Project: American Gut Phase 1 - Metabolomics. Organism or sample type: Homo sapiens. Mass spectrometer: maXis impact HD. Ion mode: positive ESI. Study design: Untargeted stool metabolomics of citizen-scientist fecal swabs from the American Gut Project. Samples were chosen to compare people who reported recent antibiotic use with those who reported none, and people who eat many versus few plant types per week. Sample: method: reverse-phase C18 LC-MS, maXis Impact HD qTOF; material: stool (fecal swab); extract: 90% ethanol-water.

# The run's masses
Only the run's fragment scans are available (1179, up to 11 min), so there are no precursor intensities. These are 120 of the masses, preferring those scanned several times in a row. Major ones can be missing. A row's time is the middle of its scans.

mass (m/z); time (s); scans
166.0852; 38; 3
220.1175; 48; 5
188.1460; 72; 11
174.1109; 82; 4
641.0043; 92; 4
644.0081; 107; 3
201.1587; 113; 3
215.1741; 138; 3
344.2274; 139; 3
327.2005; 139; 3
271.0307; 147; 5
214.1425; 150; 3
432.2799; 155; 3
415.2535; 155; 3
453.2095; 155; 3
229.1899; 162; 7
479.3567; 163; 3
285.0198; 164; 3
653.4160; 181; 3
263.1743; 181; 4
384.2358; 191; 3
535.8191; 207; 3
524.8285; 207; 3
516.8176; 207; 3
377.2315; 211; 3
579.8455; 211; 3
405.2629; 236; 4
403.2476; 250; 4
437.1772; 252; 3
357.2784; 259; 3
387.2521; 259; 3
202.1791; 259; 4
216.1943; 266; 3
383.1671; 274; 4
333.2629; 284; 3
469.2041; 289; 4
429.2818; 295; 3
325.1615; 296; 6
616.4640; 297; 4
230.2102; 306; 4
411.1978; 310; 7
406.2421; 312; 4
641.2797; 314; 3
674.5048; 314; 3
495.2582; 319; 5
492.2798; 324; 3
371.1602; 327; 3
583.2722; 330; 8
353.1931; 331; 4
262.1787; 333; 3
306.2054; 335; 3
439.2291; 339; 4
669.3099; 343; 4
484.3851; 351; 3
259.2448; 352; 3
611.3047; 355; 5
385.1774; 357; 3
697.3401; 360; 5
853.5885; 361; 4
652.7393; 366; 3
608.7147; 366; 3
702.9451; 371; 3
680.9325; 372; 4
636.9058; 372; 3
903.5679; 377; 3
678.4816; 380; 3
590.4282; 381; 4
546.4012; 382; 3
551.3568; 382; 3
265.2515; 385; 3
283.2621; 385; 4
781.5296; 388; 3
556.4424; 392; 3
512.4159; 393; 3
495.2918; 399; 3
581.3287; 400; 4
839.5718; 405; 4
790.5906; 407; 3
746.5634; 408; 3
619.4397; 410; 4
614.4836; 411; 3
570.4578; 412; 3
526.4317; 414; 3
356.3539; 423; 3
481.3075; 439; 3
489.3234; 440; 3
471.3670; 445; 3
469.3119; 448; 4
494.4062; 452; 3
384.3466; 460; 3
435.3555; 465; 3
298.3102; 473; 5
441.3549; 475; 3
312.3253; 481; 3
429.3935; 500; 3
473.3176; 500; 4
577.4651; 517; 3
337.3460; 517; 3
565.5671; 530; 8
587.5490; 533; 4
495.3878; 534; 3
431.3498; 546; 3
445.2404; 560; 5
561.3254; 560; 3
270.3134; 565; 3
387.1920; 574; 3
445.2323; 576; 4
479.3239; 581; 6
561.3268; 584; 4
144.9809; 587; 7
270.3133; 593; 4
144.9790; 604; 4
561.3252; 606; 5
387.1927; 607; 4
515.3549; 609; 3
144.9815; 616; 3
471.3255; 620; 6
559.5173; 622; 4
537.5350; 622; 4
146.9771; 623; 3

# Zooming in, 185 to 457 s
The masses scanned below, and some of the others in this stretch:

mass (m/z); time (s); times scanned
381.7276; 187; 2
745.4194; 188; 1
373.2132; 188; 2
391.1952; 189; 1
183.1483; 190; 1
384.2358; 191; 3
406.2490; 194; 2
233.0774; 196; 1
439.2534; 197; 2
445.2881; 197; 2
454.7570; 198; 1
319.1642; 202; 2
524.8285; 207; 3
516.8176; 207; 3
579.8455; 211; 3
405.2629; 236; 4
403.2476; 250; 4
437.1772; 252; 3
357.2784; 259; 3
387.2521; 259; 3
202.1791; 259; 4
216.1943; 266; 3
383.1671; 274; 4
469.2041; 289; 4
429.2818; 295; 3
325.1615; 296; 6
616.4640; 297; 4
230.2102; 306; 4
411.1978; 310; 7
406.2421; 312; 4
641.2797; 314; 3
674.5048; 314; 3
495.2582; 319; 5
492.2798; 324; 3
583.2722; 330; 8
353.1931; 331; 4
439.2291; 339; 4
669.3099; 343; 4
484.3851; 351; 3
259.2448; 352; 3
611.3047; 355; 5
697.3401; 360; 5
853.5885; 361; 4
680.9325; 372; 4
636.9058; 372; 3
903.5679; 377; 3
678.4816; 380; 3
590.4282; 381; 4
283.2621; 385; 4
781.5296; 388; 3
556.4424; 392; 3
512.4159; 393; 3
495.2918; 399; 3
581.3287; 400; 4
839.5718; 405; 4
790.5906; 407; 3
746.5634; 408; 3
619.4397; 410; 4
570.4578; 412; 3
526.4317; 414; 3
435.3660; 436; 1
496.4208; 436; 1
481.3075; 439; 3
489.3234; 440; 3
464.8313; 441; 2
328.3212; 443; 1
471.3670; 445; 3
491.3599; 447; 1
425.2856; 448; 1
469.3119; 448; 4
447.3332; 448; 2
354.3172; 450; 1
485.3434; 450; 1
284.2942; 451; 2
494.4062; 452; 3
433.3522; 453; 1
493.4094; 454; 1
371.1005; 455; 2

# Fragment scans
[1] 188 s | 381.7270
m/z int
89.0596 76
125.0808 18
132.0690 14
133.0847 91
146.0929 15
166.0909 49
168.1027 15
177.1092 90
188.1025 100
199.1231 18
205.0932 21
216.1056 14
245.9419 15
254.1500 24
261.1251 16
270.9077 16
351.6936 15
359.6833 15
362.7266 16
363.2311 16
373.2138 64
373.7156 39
Fragments with one fitting formula: 89.0596 C4H9O2+. Commonly read as 89.0596 (polyethylene glycol unit), though other structures fit.

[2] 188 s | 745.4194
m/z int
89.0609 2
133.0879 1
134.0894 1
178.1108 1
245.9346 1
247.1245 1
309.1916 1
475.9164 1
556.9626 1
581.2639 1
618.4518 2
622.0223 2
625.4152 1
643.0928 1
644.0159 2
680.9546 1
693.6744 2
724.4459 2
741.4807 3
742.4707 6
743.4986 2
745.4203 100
Ion formula probably C32H66NaO17+. A better scan would help confirm this.

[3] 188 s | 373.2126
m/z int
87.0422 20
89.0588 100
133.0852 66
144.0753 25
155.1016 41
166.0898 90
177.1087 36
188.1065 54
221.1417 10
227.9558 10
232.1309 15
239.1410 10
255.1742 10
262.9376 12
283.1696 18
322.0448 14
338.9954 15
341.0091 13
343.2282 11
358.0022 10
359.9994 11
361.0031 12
Probably not a sample metabolite as such: magnesium adduct ion, MgC11H33N4O8+. Confidence 0.58.

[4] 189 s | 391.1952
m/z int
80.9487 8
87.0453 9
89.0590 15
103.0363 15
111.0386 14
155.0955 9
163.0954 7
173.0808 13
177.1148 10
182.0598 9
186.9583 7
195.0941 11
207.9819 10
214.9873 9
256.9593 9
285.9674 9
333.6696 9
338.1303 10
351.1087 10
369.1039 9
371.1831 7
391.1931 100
Ion formula probably C16H32NaO9+. This ion alone may not settle the call.

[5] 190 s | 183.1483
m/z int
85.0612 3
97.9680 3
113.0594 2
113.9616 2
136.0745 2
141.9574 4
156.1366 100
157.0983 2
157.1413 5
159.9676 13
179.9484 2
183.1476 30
Ion formula probably C10H19N2O+. A better scan would help confirm this. Some main peaks are unassigned, so the spectrum may be mixed.

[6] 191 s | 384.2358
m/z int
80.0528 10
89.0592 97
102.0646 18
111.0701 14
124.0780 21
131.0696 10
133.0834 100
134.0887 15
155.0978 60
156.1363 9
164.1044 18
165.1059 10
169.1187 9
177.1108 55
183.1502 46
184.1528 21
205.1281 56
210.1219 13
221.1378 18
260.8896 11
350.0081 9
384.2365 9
Ion formula probably C20H34NO6+. A better scan would help confirm this. Some main peaks are unassigned, so the spectrum may be mixed.

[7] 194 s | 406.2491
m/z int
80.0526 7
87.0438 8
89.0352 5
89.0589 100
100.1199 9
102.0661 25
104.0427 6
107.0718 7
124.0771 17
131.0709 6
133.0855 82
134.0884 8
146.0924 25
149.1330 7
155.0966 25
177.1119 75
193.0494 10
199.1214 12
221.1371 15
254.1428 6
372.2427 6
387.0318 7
Fragments with one fitting formula: 149.1330 C11H17+, 131.0709 C6H11O3+, 89.0589 C4H9O2+, 87.0438 C4H7O2+. Commonly read as 89.0589 (polyethylene glycol unit), though other structures fit.

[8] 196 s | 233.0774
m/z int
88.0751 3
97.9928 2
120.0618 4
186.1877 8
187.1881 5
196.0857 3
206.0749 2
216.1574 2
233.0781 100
Ion formula probably C11H14NaO4+. A better scan would help confirm this.

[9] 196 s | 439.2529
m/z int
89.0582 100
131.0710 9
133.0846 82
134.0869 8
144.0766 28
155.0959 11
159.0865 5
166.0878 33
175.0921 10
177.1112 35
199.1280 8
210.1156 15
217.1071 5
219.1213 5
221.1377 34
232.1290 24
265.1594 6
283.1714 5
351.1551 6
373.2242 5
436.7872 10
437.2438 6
Ion formula probably C20H39O10+. This ion alone may not settle the call. Some main peaks are unassigned, so the spectrum may be mixed.

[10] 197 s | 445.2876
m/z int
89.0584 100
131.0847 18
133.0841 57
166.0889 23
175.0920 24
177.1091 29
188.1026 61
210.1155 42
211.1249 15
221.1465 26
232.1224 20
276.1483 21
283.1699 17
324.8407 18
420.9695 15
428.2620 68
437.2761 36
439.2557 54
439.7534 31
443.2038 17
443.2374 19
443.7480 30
Precursor loses NH3 to 428.2620. Fragments with one fitting formula: 131.0847 C10H11+.

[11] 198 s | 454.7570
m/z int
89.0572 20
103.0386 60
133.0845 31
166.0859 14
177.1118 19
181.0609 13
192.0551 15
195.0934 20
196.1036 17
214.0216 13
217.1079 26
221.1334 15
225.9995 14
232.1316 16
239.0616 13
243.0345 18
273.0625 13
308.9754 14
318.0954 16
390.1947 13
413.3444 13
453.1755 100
Fragments with one fitting formula: 103.0386 C4H7O3+.

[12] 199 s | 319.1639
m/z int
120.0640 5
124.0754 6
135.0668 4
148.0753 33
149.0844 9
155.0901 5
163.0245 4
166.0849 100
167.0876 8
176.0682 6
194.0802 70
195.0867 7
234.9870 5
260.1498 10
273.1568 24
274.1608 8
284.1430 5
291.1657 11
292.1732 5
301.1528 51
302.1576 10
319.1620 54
Precursor loses H2O to 301.1528, CH2O2 to 273.1568.

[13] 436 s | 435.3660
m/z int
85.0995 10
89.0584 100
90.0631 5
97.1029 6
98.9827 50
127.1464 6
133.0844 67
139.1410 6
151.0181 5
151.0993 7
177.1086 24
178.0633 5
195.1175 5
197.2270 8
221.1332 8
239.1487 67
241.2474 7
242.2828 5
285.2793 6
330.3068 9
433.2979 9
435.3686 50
Ion formula C24H51O6+; adduct and structure open. A better scan would help confirm this.

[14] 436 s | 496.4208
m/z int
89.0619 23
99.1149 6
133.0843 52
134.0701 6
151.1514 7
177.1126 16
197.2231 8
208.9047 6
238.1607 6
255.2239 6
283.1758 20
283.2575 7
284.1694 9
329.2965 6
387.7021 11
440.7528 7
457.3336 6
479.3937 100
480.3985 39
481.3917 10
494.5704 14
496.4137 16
Ion formula probably C26H58NO7+. A better scan would help confirm this.

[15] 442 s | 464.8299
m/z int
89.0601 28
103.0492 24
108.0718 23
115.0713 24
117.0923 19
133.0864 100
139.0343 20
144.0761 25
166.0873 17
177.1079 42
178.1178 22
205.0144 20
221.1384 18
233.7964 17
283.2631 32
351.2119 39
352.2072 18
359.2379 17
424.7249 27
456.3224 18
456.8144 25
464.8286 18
Fragments with one fitting formula: 144.0761 C5H10N3O2+, 133.0864 C6H13O3+, 103.0492 C3H7N2O2+, 89.0601 C4H9O2+. Commonly read as 133.0864 (polyethylene glycol unit), 89.0601 (polyethylene glycol unit), though other structures fit.

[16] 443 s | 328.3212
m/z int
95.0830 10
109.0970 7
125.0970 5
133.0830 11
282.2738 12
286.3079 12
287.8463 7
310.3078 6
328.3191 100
Ion formula C20H42NO2+; adduct and structure open.

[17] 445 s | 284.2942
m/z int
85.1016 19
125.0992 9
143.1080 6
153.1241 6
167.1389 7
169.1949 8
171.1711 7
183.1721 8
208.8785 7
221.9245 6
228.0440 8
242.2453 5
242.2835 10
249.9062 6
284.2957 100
C18H38NO+; most likely C18H37NO as [M+H]+. No structure assigned.

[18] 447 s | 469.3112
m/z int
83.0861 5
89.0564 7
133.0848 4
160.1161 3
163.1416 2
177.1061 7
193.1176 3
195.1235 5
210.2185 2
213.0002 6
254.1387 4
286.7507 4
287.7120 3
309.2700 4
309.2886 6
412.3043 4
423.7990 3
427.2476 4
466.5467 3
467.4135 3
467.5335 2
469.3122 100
Ion formula probably C24H46NaO7+. This ion alone may not settle the call.

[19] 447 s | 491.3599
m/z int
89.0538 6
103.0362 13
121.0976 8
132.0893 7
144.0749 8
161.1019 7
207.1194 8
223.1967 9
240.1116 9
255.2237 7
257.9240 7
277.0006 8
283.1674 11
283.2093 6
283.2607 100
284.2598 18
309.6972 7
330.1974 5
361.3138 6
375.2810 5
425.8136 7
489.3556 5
Ion formula C26H51O8+; adduct and structure open. A better scan would help confirm this.

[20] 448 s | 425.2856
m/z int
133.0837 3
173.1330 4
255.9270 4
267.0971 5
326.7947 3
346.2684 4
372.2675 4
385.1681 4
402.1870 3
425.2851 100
Ion formula probably C22H42NaO6+. A better scan would help confirm this.

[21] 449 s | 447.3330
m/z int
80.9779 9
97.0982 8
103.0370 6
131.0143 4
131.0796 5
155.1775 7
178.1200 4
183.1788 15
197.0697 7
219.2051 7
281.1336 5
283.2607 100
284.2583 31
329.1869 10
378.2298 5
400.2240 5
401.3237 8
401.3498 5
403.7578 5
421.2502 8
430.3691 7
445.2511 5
Ion formula probably C24H47O7+. A better scan would help confirm this.

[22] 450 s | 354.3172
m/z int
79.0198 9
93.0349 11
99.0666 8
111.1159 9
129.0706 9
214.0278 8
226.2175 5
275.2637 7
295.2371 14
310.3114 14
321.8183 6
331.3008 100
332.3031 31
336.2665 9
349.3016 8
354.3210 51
Fragments with one fitting formula: 129.0706 C10H9+, 111.1159 C8H15+.

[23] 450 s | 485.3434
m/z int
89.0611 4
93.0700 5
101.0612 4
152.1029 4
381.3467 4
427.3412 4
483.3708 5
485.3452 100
Tentatively sacrotride A, CCCCCCC(C)CCCCCCCCCOCC(O)COC1C(O)C(O)C(O)C1O or a related isomer (C25H50O7, [M+Na]+).

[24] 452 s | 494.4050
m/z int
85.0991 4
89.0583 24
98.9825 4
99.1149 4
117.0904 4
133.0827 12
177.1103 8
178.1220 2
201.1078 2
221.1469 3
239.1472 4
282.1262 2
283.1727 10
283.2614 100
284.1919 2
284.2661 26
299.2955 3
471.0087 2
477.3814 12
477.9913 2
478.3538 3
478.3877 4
Ion formula C26H56NO7+; adduct and structure open. Some main peaks are unassigned, so the spectrum may be mixed.

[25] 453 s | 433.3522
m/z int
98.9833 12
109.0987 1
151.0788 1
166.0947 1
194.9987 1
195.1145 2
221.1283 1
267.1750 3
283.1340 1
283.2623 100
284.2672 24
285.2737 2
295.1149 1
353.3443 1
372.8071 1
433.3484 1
[M+H]+ of C24H48O6; probably 2-[2-[2-(2-hydroxyethoxy)ethoxy]ethoxy]ethyl hexadecanoate, CCCCCCCCCCCCCCCC(=O)OCCOCCOCCOCCO or a near isomer. Confidence 0.80. Class: Fatty Acyls.
Peaks:
- 283.2623 C18H35O2+ (loss of C6H14O4)
- 433.3484 C24H49O6+ (precursor)

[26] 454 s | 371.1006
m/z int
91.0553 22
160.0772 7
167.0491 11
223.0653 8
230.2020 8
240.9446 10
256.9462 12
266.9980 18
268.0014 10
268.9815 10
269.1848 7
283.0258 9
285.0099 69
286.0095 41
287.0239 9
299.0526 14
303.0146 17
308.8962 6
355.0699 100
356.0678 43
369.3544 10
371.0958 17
Likely siloxane background ion. Confidence 0.95.

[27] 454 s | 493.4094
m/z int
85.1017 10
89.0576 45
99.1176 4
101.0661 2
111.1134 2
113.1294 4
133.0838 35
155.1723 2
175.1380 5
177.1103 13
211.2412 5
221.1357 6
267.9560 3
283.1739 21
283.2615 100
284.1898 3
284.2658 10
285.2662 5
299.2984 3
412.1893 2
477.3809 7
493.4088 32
Ion formula C27H57O7+; adduct and structure open. A better scan would help confirm this. Some main peaks are unassigned, so the spectrum may be mixed.

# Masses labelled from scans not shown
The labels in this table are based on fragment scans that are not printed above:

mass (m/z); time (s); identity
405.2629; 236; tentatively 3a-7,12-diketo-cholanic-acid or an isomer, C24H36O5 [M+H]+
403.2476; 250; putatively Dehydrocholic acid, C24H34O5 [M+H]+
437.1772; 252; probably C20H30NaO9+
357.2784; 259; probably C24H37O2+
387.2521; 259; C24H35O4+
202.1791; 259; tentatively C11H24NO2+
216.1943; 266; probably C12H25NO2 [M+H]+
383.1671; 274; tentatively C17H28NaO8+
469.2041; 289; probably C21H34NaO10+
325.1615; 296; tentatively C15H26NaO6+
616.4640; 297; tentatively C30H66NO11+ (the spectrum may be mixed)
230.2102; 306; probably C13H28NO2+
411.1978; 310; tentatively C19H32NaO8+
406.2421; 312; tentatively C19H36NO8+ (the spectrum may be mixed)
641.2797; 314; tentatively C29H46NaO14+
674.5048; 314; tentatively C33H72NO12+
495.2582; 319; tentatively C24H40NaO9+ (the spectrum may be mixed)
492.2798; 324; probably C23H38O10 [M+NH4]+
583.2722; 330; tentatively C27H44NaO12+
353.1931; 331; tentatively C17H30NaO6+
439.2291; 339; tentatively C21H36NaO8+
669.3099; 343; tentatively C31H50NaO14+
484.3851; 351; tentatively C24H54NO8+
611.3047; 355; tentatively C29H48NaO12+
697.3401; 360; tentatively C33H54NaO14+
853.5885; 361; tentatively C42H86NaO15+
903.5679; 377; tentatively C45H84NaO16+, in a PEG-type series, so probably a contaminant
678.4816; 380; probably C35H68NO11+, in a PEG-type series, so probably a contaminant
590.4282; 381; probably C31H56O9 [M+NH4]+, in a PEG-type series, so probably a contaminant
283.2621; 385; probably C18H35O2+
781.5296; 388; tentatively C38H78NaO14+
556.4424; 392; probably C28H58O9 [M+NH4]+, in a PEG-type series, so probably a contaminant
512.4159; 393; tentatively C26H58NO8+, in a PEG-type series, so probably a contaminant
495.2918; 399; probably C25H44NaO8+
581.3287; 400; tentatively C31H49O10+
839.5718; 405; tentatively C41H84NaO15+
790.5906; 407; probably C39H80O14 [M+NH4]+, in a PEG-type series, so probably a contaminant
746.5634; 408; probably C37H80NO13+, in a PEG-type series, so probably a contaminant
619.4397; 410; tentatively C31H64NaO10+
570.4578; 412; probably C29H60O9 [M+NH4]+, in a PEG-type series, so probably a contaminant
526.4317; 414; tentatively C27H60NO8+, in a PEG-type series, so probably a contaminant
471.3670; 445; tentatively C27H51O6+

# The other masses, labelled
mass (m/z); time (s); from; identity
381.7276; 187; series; likely a PEG-type polymer or detergent, one of a series 44.026 Da apart in neutral mass
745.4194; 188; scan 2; tentatively C32H66NaO17+
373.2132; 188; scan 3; probably a magnesium adduct ion, in a PEG-type series, so probably a contaminant
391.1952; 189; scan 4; tentatively C16H32NaO9+
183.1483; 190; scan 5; tentatively C10H19N2O+ (the spectrum may be mixed)
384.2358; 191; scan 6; tentatively C20H34NO6+ (the spectrum may be mixed)
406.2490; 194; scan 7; unassigned
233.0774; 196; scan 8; tentatively C11H14NaO4+
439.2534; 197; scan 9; tentatively C20H39O10+ (the spectrum may be mixed), in a PEG-type series, so probably a contaminant
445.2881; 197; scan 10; unassigned
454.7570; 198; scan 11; unassigned
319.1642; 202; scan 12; unassigned
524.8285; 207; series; likely a PEG-type polymer or detergent, one of a series 44.026 Da apart in neutral mass
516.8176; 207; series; likely a PEG-type polymer or detergent, one of a series 44.026 Da apart in neutral mass
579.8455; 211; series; likely a PEG-type polymer or detergent, one of a series 44.026 Da apart in neutral mass
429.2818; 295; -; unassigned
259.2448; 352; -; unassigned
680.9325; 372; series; likely a PEG-type polymer or detergent, one of a series 44.026 Da apart in neutral mass
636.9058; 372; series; likely a PEG-type polymer or detergent, one of a series 44.026 Da apart in neutral mass
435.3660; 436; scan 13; probably C24H51O6+
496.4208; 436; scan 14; tentatively C26H58NO7+
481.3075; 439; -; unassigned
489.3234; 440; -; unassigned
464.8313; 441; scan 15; unassigned
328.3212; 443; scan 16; probably C20H42NO2+
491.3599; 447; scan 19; probably C26H51O8+
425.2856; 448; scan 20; tentatively C22H42NaO6+
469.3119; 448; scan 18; tentatively C24H46NaO7+
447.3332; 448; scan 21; tentatively C24H47O7+
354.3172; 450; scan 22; unassigned
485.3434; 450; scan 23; tentatively sacrotride A or an isomer, C25H50O7 [M+Na]+
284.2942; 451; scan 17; probably C18H37NO [M+H]+
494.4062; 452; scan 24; probably C26H56NO7+ (the spectrum may be mixed)
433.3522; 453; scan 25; likely 2-[2-[2-(2-hydroxyethoxy)ethoxy]ethoxy]ethyl hexadecanoate or an isomer, C24H48O6 [M+H]+, usually a lab contaminant
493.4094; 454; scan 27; probably C27H57O7+ (the spectrum may be mixed)
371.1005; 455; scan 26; probably a siloxane background ion